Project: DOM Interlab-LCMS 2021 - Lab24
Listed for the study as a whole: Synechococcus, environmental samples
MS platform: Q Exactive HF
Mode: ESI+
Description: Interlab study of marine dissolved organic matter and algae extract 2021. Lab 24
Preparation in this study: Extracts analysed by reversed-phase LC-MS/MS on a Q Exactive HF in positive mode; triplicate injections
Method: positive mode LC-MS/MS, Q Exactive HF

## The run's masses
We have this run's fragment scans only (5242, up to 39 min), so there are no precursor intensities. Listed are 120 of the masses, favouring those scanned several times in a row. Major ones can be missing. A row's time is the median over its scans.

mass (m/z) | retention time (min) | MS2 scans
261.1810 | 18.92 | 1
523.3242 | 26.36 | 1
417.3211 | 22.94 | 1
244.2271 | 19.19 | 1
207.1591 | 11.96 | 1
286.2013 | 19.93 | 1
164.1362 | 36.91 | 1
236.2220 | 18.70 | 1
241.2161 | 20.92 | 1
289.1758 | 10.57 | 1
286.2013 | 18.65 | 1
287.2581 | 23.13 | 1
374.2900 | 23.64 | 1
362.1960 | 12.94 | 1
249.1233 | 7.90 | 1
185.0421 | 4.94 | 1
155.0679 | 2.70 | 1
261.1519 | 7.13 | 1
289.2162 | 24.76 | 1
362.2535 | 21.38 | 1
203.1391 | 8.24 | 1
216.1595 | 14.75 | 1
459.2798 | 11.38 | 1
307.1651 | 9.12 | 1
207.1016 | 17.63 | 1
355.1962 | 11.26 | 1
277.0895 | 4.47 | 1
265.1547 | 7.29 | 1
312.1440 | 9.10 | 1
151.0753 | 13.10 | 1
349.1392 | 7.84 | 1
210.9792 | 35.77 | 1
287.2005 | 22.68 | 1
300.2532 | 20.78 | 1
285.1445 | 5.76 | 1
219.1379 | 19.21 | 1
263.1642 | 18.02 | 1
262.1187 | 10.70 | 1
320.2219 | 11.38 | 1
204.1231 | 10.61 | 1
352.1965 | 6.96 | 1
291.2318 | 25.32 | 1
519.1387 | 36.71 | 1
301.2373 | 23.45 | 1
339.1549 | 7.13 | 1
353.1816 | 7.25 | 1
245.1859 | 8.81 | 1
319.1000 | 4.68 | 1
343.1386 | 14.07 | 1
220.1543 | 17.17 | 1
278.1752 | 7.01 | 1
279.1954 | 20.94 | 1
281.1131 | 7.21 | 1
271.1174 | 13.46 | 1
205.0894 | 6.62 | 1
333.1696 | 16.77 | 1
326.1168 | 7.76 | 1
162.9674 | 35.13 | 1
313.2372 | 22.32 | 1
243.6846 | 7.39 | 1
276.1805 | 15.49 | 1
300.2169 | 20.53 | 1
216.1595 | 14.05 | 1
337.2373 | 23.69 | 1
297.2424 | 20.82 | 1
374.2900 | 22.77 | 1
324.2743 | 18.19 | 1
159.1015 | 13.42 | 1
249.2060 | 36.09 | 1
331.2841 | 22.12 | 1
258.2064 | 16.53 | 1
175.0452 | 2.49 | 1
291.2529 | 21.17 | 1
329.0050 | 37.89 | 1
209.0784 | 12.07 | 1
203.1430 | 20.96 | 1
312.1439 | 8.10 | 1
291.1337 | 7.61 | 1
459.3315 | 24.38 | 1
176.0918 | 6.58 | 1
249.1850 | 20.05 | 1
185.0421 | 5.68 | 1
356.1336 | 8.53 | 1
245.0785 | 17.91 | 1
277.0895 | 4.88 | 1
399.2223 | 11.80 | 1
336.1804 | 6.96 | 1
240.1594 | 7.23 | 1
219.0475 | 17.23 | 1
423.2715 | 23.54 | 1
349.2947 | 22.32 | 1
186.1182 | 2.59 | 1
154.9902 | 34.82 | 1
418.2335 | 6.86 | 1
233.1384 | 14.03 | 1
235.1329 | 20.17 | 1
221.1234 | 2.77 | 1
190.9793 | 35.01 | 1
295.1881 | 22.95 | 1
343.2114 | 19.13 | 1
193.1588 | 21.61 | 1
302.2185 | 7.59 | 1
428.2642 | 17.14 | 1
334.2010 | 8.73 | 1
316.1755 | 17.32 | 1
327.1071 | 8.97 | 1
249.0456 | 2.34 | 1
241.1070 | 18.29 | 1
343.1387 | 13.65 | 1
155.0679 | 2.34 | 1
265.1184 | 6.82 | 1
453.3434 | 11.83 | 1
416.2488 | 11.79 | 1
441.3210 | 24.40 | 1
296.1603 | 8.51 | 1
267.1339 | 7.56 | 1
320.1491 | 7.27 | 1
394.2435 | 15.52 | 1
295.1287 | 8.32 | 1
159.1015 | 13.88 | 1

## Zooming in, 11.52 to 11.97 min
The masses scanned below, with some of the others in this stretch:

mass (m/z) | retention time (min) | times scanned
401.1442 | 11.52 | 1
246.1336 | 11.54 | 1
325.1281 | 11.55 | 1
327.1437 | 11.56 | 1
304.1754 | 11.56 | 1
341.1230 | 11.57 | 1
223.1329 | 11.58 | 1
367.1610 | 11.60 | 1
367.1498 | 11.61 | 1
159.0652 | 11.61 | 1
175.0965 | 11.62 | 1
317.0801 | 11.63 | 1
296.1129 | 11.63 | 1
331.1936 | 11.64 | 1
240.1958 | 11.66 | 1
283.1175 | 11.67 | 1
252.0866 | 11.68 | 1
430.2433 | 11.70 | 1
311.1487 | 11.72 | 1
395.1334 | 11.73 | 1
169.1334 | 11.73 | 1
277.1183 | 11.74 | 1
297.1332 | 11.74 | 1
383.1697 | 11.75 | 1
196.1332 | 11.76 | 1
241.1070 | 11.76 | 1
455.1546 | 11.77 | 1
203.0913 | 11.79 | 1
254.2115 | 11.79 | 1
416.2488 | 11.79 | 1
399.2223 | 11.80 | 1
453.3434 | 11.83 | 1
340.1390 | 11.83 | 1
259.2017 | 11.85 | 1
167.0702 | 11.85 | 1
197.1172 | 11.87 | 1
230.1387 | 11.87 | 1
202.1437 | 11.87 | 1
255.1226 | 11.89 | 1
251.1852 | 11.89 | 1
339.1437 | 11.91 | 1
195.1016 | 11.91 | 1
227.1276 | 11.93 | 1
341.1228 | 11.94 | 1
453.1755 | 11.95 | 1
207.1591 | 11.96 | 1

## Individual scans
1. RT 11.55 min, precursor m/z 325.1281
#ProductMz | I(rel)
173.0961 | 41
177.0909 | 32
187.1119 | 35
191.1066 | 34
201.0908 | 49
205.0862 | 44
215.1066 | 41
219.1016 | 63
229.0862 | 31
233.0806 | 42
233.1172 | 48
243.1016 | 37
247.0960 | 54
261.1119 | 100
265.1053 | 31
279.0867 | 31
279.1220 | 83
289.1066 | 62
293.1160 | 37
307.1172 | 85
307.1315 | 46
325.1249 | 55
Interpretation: Ion C16H21O7+, likely [M+H]+ of C16H20O7; structure open.
Assigned peaks:
173.0961 = C12H13O+ loss of C4H8O6
177.0909 = C11H13O2+ loss of C5H8O5
187.1119 = C13H15O+ loss of C3H6O6
191.1066 = C12H15O2+ loss of C4H6O5
201.0908 = C13H13O2+ loss of C3H8O5
205.0862 = C12H13O3+ loss of C4H8O4
215.1066 = C14H15O2+ loss of C2H6O5
219.1016 = C13H15O3+ loss of C3H6O4
229.0862 = C14H13O3+
233.0806 = C13H13O4+ loss of C3H8O3
233.1172 = C14H17O3+ loss of C2H4O4
243.1016 = C15H15O3+
247.0960 = C14H15O4+ loss of C2H6O3
261.1119 = C15H17O4+ loss of CH2O2 + H2O
279.0867 = C14H15O6+ loss of C2H6O
279.1220 = C15H19O5+ loss of CH2O2
289.1066 = C16H17O5+ loss of 2 H2O
307.1172 = C16H19O6+ loss of H2O
325.1249 = C16H21O7+ precursor

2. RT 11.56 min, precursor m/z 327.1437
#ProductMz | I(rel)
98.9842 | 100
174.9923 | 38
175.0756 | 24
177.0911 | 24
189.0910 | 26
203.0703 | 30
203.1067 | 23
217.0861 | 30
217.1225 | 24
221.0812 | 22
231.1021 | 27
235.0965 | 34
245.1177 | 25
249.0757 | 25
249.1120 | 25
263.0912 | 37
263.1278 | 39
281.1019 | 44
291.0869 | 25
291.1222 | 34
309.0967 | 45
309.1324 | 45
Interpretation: Ion C16H23O7+, likely [M+H]+ of C16H22O7; structure open.
Assigned peaks:
175.0756 = C11H11O2+ loss of C5H12O5
177.0911 = C11H13O2+ loss of C5H10O5
189.0910 = C12H13O2+ loss of C4H10O5
203.1067 = C13H15O2+ loss of C3H8O5
217.0861 = C13H13O3+
217.1225 = C14H17O2+ loss of C2H6O5
221.0812 = C12H13O4+ loss of C4H10O3
231.1021 = C14H15O3+
235.0965 = C13H15O4+ loss of C3H8O3
245.1177 = C15H17O3+
249.0757 = C13H13O5+
249.1120 = C14H17O4+ loss of C2H6O3
263.0912 = C14H15O5+
263.1278 = C15H19O4+ loss of CH2O2 + H2O
281.1019 = C14H17O6+ loss of C2H6O
291.1222 = C16H19O5+ loss of 2 H2O

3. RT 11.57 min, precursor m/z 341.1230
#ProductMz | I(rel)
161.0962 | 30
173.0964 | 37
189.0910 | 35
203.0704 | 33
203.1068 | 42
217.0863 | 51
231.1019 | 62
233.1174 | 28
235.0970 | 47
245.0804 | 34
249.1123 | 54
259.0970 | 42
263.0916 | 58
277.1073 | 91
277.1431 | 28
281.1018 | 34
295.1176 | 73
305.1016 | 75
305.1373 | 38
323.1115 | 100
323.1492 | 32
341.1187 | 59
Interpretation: Losses from the precursor: H2O to 323.1115, 2 H2O to 305.1016, CH2O2 to 295.1176, CH2O2 + H2O to 277.1073. No formula scored well. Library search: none.

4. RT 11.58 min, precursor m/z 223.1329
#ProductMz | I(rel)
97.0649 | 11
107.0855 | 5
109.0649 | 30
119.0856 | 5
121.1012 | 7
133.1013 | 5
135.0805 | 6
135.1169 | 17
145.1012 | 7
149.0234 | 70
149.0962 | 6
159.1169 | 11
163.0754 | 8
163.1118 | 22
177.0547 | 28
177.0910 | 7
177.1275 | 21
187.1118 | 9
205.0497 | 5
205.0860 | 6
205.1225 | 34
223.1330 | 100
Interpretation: Ion C13H19O3+, likely [M+H]+ of C13H18O3; structure open.
Assigned peaks:
97.0649 = C6H9O+ loss of C7H10O2
107.0855 = C8H11+ loss of C5H8O3
109.0649 = C7H9O+ loss of C6H10O2
119.0856 = C9H11+ loss of C4H8O3
121.1012 = C9H13+ loss of C4H6O3
133.1013 = C10H13+ loss of C3H6O3
135.0805 = C9H11O+ loss of C4H8O2
135.1169 = C10H15+ loss of C3H4O3
145.1012 = C11H13+ loss of C2H6O3
149.0962 = C10H13O+ loss of C3H6O2
159.1169 = C12H15+ loss of CH2O2 + H2O
163.0754 = C10H11O2+ loss of C3H8O
163.1118 = C11H15O+ loss of C2H4O2
177.0910 = C11H13O2+ loss of C2H6O
177.1275 = C12H17O+ loss of CH2O2
187.1118 = C13H15O+ loss of 2 H2O
205.1225 = C13H17O2+ loss of H2O
223.1330 = C13H19O3+ precursor

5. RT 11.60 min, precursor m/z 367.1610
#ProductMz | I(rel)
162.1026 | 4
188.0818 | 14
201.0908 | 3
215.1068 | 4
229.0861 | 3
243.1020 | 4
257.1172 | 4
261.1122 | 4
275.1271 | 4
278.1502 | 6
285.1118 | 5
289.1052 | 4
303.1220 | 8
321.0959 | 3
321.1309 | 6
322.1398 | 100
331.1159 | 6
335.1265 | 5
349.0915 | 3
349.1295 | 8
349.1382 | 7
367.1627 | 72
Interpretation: Losses from the precursor: CH3NO to 322.1398. Formula candidates: C16H23N4O6+ 0.23. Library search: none.

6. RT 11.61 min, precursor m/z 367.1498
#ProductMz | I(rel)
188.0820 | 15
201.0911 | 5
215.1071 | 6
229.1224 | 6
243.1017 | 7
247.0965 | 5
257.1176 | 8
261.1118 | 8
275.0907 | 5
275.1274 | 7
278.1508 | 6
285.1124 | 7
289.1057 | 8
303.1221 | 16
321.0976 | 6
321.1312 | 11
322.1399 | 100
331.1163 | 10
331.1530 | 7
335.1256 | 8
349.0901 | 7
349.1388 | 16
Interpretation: Reads as calcium adduct ion (CaC11H30NO8Na+).

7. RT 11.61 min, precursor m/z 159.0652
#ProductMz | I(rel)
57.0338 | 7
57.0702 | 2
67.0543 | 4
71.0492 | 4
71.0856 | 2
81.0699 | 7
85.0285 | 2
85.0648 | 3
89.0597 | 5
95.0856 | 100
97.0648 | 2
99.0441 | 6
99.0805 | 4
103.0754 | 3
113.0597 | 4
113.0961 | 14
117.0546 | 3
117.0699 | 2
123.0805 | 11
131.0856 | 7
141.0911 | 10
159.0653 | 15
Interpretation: Ion C7H11O4+, likely [M+H]+ of C7H10O4; structure open.

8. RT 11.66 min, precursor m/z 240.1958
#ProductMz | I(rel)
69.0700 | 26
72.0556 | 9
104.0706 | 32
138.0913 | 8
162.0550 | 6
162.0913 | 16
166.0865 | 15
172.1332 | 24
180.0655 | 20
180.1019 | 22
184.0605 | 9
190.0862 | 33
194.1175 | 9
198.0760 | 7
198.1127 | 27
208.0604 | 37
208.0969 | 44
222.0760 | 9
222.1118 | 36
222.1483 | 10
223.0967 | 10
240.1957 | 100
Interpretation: Ion formula C14H26NO2+; adduct and structure open. This ion alone may not settle the call.

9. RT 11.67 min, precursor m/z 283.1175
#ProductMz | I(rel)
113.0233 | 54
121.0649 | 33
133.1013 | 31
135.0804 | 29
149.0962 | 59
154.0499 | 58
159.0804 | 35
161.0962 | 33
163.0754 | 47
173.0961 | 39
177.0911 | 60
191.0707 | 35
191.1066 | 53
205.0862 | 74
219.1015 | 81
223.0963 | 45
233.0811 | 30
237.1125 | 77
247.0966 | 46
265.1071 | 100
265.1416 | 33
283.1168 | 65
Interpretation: [M+H]+ of C14H18O6; a weak lead is CC1CCC2C(=O)C(=O)OC3OC4(C)CCC1C32OO4 or something close to it.
Candidates for C14H18O6 [M+H]+, with the chance of each:
CC1CCC2C(=O)C(=O)OC3OC4(C)CCC1C32OO4: 21%
other: 79%
Assigned peaks:
113.0233 = C5H5O3+ loss of C9H14O3
121.0649 = C8H9O+ loss of C6H10O5
133.1013 = C10H13+ loss of C4H6O6
135.0804 = C9H11O+ loss of C5H8O5
149.0962 = C10H13O+ loss of C4H6O5
159.0804 = C11H11O+ loss of C3H8O5
161.0962 = C11H13O+ loss of C3H6O5
163.0754 = C10H11O2+ loss of C4H8O4
173.0961 = C12H13O+ loss of C2H6O5
177.0911 = C11H13O2+ loss of C3H6O4
191.0707 = C11H11O3+ loss of C3H8O3
191.1066 = C12H15O2+ loss of C2H4O4
205.0862 = C12H13O3+ loss of C2H6O3
219.1015 = C13H15O3+ loss of CH2O2 + H2O
223.0963 = C12H15O4+ loss of C2H4O2
233.0811 = C13H13O4+
237.1125 = C13H17O4+ loss of CH2O2
247.0966 = C14H15O4+ loss of 2 H2O
265.1071 = C14H17O5+ loss of H2O
283.1168 = C14H19O6+ precursor

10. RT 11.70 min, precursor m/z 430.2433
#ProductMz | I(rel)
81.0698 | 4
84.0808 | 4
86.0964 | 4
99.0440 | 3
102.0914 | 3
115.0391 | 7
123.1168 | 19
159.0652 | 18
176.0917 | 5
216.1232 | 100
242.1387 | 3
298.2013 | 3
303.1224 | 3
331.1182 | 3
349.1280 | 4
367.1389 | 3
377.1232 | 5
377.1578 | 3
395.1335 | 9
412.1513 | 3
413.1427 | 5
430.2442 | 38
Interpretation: [M+H]+ of C21H35NO8; a weak lead is COC(=O)CCC(=O)OCCN1C(C)(C)CC(OC(=O)CCC(=O)OC)CC1(C)C or something close to it.
Candidates for C21H35NO8 [M+H]+, with the chance of each:
COC(=O)CCC(=O)OCCN1C(C)(C)CC(OC(=O)CCC(=O)OC)CC1(C)C: 27%
CC1(C)CC(OC(=O)CCCC(=O)O)CC(C)(C)N1CCOC(=O)CCCC(=O)O (in silico): 3%
other: 70%
Assigned peaks:
81.0698 = C6H9+
86.0964 = C5H12N+
115.0391 = C5H7O3+
123.1168 = C9H15+
159.0652 = C7H11O4+
176.0917 = C7H14NO4+
216.1232 = C10H18NO4+
430.2442 = C21H36NO8+ precursor

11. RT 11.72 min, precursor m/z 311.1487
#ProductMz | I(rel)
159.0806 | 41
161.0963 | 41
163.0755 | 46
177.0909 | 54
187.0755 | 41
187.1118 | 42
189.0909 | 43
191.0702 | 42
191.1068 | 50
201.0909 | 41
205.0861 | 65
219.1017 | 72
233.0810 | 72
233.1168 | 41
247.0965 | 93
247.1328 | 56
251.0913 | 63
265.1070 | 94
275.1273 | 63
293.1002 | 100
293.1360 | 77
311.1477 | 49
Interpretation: Ion C16H23O6+, likely [M+H]+ of C16H22O6; structure open.
Assigned peaks:
159.0806 = C11H11O+ loss of C5H12O5
161.0963 = C11H13O+ loss of C5H10O5
163.0755 = C10H11O2+ loss of C6H12O4
177.0909 = C11H13O2+ loss of C5H10O4
187.1118 = C13H15O+ loss of C3H8O5
189.0909 = C12H13O2+ loss of C4H10O4
191.0702 = C11H11O3+ loss of C5H12O3
191.1068 = C12H15O2+ loss of C4H8O4
201.0909 = C13H13O2+
205.0861 = C12H13O3+ loss of C4H10O3
219.1017 = C13H15O3+ loss of C3H8O3
233.0810 = C13H13O4+
233.1168 = C14H17O3+ loss of C2H6O3
247.0965 = C14H15O4+
247.1328 = C15H19O3+ loss of CH2O2 + H2O
251.0913 = C13H15O5+ loss of C3H8O
265.1070 = C14H17O5+ loss of C2H6O
275.1273 = C16H19O4+ loss of 2 H2O
311.1477 = C16H23O6+ precursor

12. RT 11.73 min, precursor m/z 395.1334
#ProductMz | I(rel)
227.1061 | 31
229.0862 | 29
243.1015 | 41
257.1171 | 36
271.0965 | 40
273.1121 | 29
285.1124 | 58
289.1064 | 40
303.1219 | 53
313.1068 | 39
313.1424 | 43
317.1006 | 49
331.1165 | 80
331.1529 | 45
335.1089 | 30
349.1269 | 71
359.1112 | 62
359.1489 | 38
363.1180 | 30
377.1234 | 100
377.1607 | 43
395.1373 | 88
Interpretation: Losses from the precursor: H2O to 377.1234, CH2O2 + H2O to 331.1165. No formula scored well. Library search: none.

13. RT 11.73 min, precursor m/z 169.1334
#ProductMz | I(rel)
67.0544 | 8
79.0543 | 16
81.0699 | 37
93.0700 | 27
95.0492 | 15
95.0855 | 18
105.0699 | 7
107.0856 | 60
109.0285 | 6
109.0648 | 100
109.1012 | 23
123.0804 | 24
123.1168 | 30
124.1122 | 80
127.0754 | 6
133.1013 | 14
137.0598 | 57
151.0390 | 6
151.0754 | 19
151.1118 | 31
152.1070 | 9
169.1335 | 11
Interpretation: Ion C9H17N2O+, likely [M+H]+ of C9H16N2O; structure open.
Assigned peaks:
67.0544 = C5H7+ loss of C4H10N2O
79.0543 = C6H7+ loss of C3H10N2O
81.0699 = C6H9+ loss of C3H8N2O
93.0700 = C7H9+ loss of C2H8N2O
95.0492 = C6H7O+ loss of C3H10N2
95.0855 = C7H11+ loss of C2H6N2O
105.0699 = C8H9+
107.0856 = C8H11+ loss of CH6N2O
109.0648 = C7H9O+ loss of C2H8N2
109.1012 = C8H13+ loss of CH4N2O
123.0804 = C8H11O+ loss of CH6N2
124.1122 = C8H14N+ loss of CH3NO
152.1070 = C9H14NO+ loss of NH3
169.1335 = C9H17N2O+ precursor

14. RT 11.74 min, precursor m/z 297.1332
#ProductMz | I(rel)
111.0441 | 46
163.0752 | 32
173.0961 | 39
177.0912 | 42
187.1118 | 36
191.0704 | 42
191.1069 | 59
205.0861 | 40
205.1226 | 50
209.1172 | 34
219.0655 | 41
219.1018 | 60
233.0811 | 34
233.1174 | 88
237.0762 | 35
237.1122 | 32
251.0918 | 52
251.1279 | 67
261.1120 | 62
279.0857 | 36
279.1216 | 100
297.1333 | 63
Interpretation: Ion C15H21O6+, likely [M+H]+ of C15H20O6; structure open.
Assigned peaks:
111.0441 = C6H7O2+ loss of C9H14O4
163.0752 = C10H11O2+ loss of C5H10O4
173.0961 = C12H13O+ loss of C3H8O5
177.0912 = C11H13O2+ loss of C4H8O4
187.1118 = C13H15O+ loss of C2H6O5
191.0704 = C11H11O3+ loss of C4H10O3
191.1069 = C12H15O2+ loss of C3H6O4
205.0861 = C12H13O3+ loss of C3H8O3
205.1226 = C13H17O2+ loss of C2H4O4
209.1172 = C12H17O3+ loss of C3H4O3
219.0655 = C12H11O4+
219.1018 = C13H15O3+ loss of C2H6O3
233.0811 = C13H13O4+
233.1174 = C14H17O3+ loss of CH2O2 + H2O
237.0762 = C12H13O5+ loss of C3H8O
237.1122 = C13H17O4+ loss of C2H4O2
251.0918 = C13H15O5+ loss of C2H6O
251.1279 = C14H19O4+ loss of CH2O2
261.1120 = C15H17O4+ loss of 2 H2O
297.1333 = C15H21O6+ precursor

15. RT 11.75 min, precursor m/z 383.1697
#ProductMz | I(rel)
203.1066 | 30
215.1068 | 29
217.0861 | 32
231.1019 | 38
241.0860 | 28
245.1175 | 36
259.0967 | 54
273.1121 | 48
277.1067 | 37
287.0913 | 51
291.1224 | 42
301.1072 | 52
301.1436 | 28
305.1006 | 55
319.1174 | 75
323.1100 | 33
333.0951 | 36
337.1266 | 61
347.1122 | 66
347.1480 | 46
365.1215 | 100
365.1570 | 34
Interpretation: Ion C19H27O8+, likely [M+H]+ of C19H26O8; structure open.
Assigned peaks:
203.1066 = C13H15O2+ loss of C6H12O6
215.1068 = C14H15O2+ loss of C5H12O6
217.0861 = C13H13O3+ loss of C6H14O5
231.1019 = C14H15O3+ loss of C5H12O5
245.1175 = C15H17O3+ loss of C4H10O5
273.1121 = C16H17O4+
277.1067 = C15H17O5+ loss of C4H10O3
287.0913 = C16H15O5+
291.1224 = C16H19O5+ loss of C3H8O3
301.1072 = C17H17O5+
301.1436 = C18H21O4+
319.1174 = C17H19O6+

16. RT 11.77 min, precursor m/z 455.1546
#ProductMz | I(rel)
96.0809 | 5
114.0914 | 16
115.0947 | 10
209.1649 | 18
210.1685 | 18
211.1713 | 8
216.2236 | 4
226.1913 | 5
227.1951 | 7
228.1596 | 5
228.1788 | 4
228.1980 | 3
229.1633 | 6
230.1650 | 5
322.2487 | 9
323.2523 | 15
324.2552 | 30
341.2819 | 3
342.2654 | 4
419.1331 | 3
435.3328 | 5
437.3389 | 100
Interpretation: Ion formula C21H27O11+; adduct and structure open. This scan alone may not settle the call.

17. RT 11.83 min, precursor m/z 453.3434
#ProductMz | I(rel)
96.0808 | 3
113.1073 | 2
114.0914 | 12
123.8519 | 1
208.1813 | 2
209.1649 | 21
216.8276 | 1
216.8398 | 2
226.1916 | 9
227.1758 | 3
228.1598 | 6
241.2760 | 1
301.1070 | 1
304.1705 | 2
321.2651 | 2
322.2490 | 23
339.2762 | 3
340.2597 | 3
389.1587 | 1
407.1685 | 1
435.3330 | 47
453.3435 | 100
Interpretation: Ion formula C24H45N4O4+; adduct and structure open.
Assigned peaks:
96.0808 = C6H10N+
114.0914 = C6H12NO+
209.1649 = C12H21N2O+
226.1916 = C12H24N3O+
227.1758 = C12H23N2O2+
228.1598 = C12H22NO3+
322.2490 = C18H32N3O2+ loss of C6H13NO2
339.2762 = C18H35N4O2+ loss of C6H10O2
340.2597 = C18H34N3O3+ loss of C6H11NO
435.3330 = C24H43N4O3+ loss of H2O
453.3435 = C24H45N4O4+ precursor

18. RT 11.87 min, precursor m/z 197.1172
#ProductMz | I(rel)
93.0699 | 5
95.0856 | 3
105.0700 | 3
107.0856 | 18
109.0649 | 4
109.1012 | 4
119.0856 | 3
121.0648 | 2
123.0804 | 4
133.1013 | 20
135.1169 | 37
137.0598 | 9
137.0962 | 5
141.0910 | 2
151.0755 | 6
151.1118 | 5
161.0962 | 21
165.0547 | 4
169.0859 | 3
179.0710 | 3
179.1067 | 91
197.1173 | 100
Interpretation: Neutral formula C11H16O3 ([M+H]+); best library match Loliolide, SMILES O1C(=O)C=C2C(C)(C)CC(O)CC12C. Isomers are not excluded.
Assigned peaks:
93.0699 = C7H9+ loss of C4H8O3
95.0856 = C7H11+ loss of C4H6O3
105.0700 = C8H9+ loss of C3H8O3
107.0856 = C8H11+ loss of C3H6O3
109.0649 = C7H9O+ loss of C4H8O2
109.1012 = C8H13+ loss of C3H4O3
119.0856 = C9H11+ loss of C2H6O3
121.0648 = C8H9O+ loss of C3H8O2
123.0804 = C8H11O+ loss of C3H6O2
133.1013 = C10H13+ loss of CH2O2 + H2O
135.1169 = C10H15+ loss of CH2O3
137.0598 = C8H9O2+ loss of C3H8O
137.0962 = C9H13O+ loss of C2H4O2
151.0755 = C9H11O2+ loss of C2H6O
151.1118 = C10H15O+ loss of CH2O2
161.0962 = C11H13O+ loss of 2 H2O
179.1067 = C11H15O2+ loss of H2O
197.1173 = C11H17O3+ precursor

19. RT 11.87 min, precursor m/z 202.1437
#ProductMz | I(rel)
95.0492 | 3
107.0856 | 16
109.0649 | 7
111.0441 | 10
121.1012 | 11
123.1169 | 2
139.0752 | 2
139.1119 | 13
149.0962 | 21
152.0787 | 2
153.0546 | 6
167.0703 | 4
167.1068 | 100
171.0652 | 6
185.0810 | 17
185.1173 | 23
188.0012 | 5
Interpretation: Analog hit: gamma-Decalactone | CCCCCCC1CCC(=O)O1 | [M+NH4]+ | delta +13.9793 | +O -H2. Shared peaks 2, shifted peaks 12. Formula C10H16O3, [M+NH4]+. The scaffold is a hypothesis.
Assigned peaks:
95.0492 = C6H7O+
107.0856 = C8H11+
109.0649 = C7H9O+
111.0441 = C6H7O2+
139.0752 = C8H11O2+
149.0962 = C10H13O+ loss of 2 H2O + NH3
167.1068 = C10H15O2+ loss of H2O + NH3
185.1173 = C10H17O3+ loss of NH3

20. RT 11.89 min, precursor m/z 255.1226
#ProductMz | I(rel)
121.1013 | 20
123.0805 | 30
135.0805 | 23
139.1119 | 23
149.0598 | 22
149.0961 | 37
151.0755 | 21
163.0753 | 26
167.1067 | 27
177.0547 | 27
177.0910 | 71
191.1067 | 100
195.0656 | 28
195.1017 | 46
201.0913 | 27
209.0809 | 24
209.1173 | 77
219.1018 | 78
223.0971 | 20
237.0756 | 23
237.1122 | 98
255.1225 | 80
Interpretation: Ion C13H19O5+, likely [M+H]+ of C13H18O5; structure open.
Assigned peaks:
121.1013 = C9H13+ loss of C4H6O5
123.0805 = C8H11O+ loss of C5H8O4
135.0805 = C9H11O+ loss of C4H8O4
139.1119 = C9H15O+ loss of C4H4O4
149.0598 = C9H9O2+ loss of C4H10O3
149.0961 = C10H13O+ loss of C3H6O4
151.0755 = C9H11O2+ loss of C4H8O3
163.0753 = C10H11O2+ loss of C3H8O3
167.1067 = C10H15O2+ loss of C3H4O3
177.0547 = C10H9O3+
177.0910 = C11H13O2+ loss of C2H6O3
191.1067 = C12H15O2+ loss of CH2O2 + H2O
195.0656 = C10H11O4+ loss of C3H8O
195.1017 = C11H15O3+ loss of C2H4O2
201.0913 = C13H13O2+ loss of 3 H2O
209.0809 = C11H13O4+ loss of C2H6O
209.1173 = C12H17O3+ loss of CH2O2
219.1018 = C13H15O3+ loss of 2 H2O
223.0971 = C12H15O4+ loss of CH4O
237.1122 = C13H17O4+ loss of H2O
255.1225 = C13H19O5+ precursor

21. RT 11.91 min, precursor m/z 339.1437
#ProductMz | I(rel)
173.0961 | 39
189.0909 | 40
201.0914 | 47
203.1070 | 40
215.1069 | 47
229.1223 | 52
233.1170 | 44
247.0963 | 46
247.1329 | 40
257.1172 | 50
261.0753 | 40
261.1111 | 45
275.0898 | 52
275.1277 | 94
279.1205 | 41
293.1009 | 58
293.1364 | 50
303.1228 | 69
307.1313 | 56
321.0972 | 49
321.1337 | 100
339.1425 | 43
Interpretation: Ion C17H23O7+, likely [M+H]+ of C17H22O7; structure open.
Assigned peaks:
173.0961 = C12H13O+ loss of C5H10O6
189.0909 = C12H13O2+ loss of C5H10O5
201.0914 = C13H13O2+ loss of C4H10O5
203.1070 = C13H15O2+ loss of C4H8O5
215.1069 = C14H15O2+ loss of C3H8O5
229.1223 = C15H17O2+ loss of C2H6O5
233.1170 = C14H17O3+ loss of C3H6O4
247.0963 = C14H15O4+ loss of C3H8O3
247.1329 = C15H19O3+ loss of C2H4O4
257.1172 = C16H17O3+
261.0753 = C14H13O5+
275.1277 = C16H19O4+ loss of CH2O2 + H2O
303.1228 = C17H19O5+ loss of 2 H2O
321.1337 = C17H21O6+ loss of H2O
339.1425 = C17H23O7+ precursor

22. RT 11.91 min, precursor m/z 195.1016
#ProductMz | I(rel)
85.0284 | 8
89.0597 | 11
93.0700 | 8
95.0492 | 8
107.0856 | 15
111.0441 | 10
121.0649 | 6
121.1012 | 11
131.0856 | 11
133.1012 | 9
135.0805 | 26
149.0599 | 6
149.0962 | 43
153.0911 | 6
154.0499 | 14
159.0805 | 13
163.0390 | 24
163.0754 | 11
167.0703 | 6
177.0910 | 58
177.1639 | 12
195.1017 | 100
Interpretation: Ion formula C11H15O3+; adduct and structure open.
Assigned peaks:
85.0284 = C4H5O2+ loss of C7H10O
93.0700 = C7H9+ loss of C4H6O3
95.0492 = C6H7O+ loss of C5H8O2
107.0856 = C8H11+ loss of C3H4O3
111.0441 = C6H7O2+ loss of C5H8O
121.0649 = C8H9O+ loss of C3H6O2
121.1012 = C9H13+ loss of C2H2O3
131.0856 = C10H11+ loss of CH2O2 + H2O
133.1012 = C10H13+ loss of CH2O3
135.0805 = C9H11O+ loss of C2H4O2
149.0599 = C9H9O2+ loss of C2H6O
149.0962 = C10H13O+ loss of CH2O2
153.0911 = C9H13O2+ loss of C2H2O
159.0805 = C11H11O+ loss of 2 H2O
163.0754 = C10H11O2+ loss of CH4O
167.0703 = C9H11O3+ loss of C2H4
177.0910 = C11H13O2+ loss of H2O
195.1017 = C11H15O3+ precursor

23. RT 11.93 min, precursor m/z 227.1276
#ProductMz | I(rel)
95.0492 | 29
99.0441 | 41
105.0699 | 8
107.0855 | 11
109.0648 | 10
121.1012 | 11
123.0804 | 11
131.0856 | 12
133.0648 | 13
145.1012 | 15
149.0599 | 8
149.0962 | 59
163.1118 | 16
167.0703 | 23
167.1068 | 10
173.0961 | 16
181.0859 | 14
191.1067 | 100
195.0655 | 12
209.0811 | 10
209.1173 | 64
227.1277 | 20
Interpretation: Ion C12H19O4+, likely [M+H]+ of C12H18O4; structure open.
Assigned peaks:
95.0492 = C6H7O+ loss of C6H12O3
99.0441 = C5H7O2+ loss of C7H12O2
105.0699 = C8H9+ loss of C4H10O4
107.0855 = C8H11+ loss of C4H8O4
109.0648 = C7H9O+ loss of C5H10O3
121.1012 = C9H13+ loss of C3H6O4
123.0804 = C8H11O+ loss of C4H8O3
131.0856 = C10H11+
133.0648 = C9H9O+
145.1012 = C11H13+
149.0599 = C9H9O2+
149.0962 = C10H13O+ loss of C2H6O3
163.1118 = C11H15O+ loss of CH2O2 + H2O
167.0703 = C9H11O3+ loss of C3H8O
167.1068 = C10H15O2+ loss of C2H4O2
173.0961 = C12H13O+ loss of 3 H2O
181.0859 = C10H13O3+ loss of C2H6O
191.1067 = C12H15O2+ loss of 2 H2O
209.1173 = C12H17O3+ loss of H2O
227.1277 = C12H19O4+ precursor

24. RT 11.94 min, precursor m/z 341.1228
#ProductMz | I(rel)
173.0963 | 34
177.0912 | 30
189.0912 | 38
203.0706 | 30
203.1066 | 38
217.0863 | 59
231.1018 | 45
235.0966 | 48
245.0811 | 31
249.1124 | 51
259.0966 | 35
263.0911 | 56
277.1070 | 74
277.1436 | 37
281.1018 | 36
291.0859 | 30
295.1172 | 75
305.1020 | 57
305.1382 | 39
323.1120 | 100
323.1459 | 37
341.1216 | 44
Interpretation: Ion C16H21O8+, likely [M+H]+ of C16H20O8; structure open.
Assigned peaks:
173.0963 = C12H13O+ loss of C4H8O7
177.0912 = C11H13O2+ loss of C5H8O6
189.0912 = C12H13O2+ loss of C4H8O6
203.0706 = C12H11O3+ loss of C4H10O5
203.1066 = C13H15O2+ loss of C3H6O6
217.0863 = C13H13O3+ loss of C3H8O5
231.1018 = C14H15O3+ loss of C2H6O5
235.0966 = C13H15O4+ loss of C3H6O4
245.0811 = C14H13O4+
249.1124 = C14H17O4+ loss of C2H4O4
259.0966 = C15H15O4+
263.0911 = C14H15O5+ loss of C2H6O3
277.1070 = C15H17O5+ loss of CH2O2 + H2O
281.1018 = C14H17O6+ loss of C2H4O2
291.0859 = C15H15O6+
295.1172 = C15H19O6+ loss of CH2O2
305.1020 = C16H17O6+ loss of 2 H2O
323.1120 = C16H19O7+ loss of H2O
341.1216 = C16H21O8+ precursor

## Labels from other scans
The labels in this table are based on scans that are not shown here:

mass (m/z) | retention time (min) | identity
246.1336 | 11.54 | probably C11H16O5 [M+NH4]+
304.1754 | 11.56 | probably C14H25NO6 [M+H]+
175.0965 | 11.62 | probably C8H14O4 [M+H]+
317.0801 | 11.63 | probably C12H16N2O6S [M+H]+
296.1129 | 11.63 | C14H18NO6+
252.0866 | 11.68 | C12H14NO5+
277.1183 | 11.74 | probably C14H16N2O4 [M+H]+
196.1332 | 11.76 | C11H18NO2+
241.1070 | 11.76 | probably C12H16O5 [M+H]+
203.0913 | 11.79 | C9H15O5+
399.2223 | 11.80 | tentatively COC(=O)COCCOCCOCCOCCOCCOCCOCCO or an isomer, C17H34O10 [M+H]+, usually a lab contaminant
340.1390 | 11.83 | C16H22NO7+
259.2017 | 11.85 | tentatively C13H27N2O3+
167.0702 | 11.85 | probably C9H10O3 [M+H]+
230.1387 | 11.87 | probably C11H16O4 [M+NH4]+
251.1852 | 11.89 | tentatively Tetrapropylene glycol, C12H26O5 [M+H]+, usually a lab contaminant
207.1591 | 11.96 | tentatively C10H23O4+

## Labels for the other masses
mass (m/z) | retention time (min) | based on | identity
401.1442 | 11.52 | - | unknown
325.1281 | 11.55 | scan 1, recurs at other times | probably C16H20O7 [M+H]+ (perhaps background, or a peak's tail)
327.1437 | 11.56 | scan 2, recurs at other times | probably C16H22O7 [M+H]+ (perhaps background, or a peak's tail)
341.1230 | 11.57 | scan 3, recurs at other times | unknown (perhaps background, or a peak's tail)
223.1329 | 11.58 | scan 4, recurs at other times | probably C13H18O3 [M+H]+ (perhaps background, or a peak's tail)
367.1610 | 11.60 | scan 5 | unknown
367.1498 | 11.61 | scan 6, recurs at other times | probably a calcium adduct ion (perhaps background, or a peak's tail)
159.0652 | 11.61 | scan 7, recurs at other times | probably C7H10O4 [M+H]+ (perhaps background, or a peak's tail)
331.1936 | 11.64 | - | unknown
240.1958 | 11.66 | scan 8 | probably C14H26NO2+
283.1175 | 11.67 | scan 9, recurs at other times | tentatively CC1CCC2C(=O)C(=O)OC3OC4(C)CCC1C32OO4 or an isomer, C14H18O6 [M+H]+ (perhaps background, or a peak's tail)
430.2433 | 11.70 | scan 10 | tentatively COC(=O)CCC(=O)OCCN1C(C)(C)CC(OC(=O)CCC(=O)OC)CC1(C)C or an isomer, C21H35NO8 [M+H]+, usually a lab contaminant
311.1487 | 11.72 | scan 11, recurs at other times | probably C16H22O6 [M+H]+ (perhaps background, or a peak's tail)
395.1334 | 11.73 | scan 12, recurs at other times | unknown (perhaps background, or a peak's tail)
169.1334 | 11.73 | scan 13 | probably C9H16N2O [M+H]+
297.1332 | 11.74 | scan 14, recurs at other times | probably C15H20O6 [M+H]+ (perhaps background, or a peak's tail)
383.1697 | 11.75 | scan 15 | probably C19H26O8 [M+H]+
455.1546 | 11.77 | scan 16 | probably C21H27O11+
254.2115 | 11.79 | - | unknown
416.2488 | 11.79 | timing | probably [M+NH4]+ of the molecule that gives 399.2223 (tentatively COC(=O)COCCOCCOCCOCCOCCOCCOCCO or an isomer), usually a lab contaminant
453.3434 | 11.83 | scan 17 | C24H45N4O4+
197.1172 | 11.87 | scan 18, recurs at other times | putatively Loliolide, C11H16O3 [M+H]+ (perhaps background, or a peak's tail)
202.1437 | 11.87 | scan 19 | probably C10H16O3 [M+NH4]+
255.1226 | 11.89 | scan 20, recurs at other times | probably C13H18O5 [M+H]+ (perhaps background, or a peak's tail)
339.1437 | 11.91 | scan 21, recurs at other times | probably C17H22O7 [M+H]+ (perhaps background, or a peak's tail)
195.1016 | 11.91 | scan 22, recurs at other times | C11H15O3+ (perhaps background, or a peak's tail)
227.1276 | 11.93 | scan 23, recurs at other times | probably C12H18O4 [M+H]+ (perhaps background, or a peak's tail)
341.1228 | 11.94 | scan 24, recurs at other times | probably C16H20O8 [M+H]+ (perhaps background, or a peak's tail)
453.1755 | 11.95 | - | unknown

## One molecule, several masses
- At 11.80 min, 2 masses probably come from one molecule, tentatively COC(=O)COCCOCCOCCOCCOCCOCCOCCO or an isomer (C17H34O10), usually a lab contaminant: 399.2223 [M+H]+ and 416.2488 [M+NH4]+.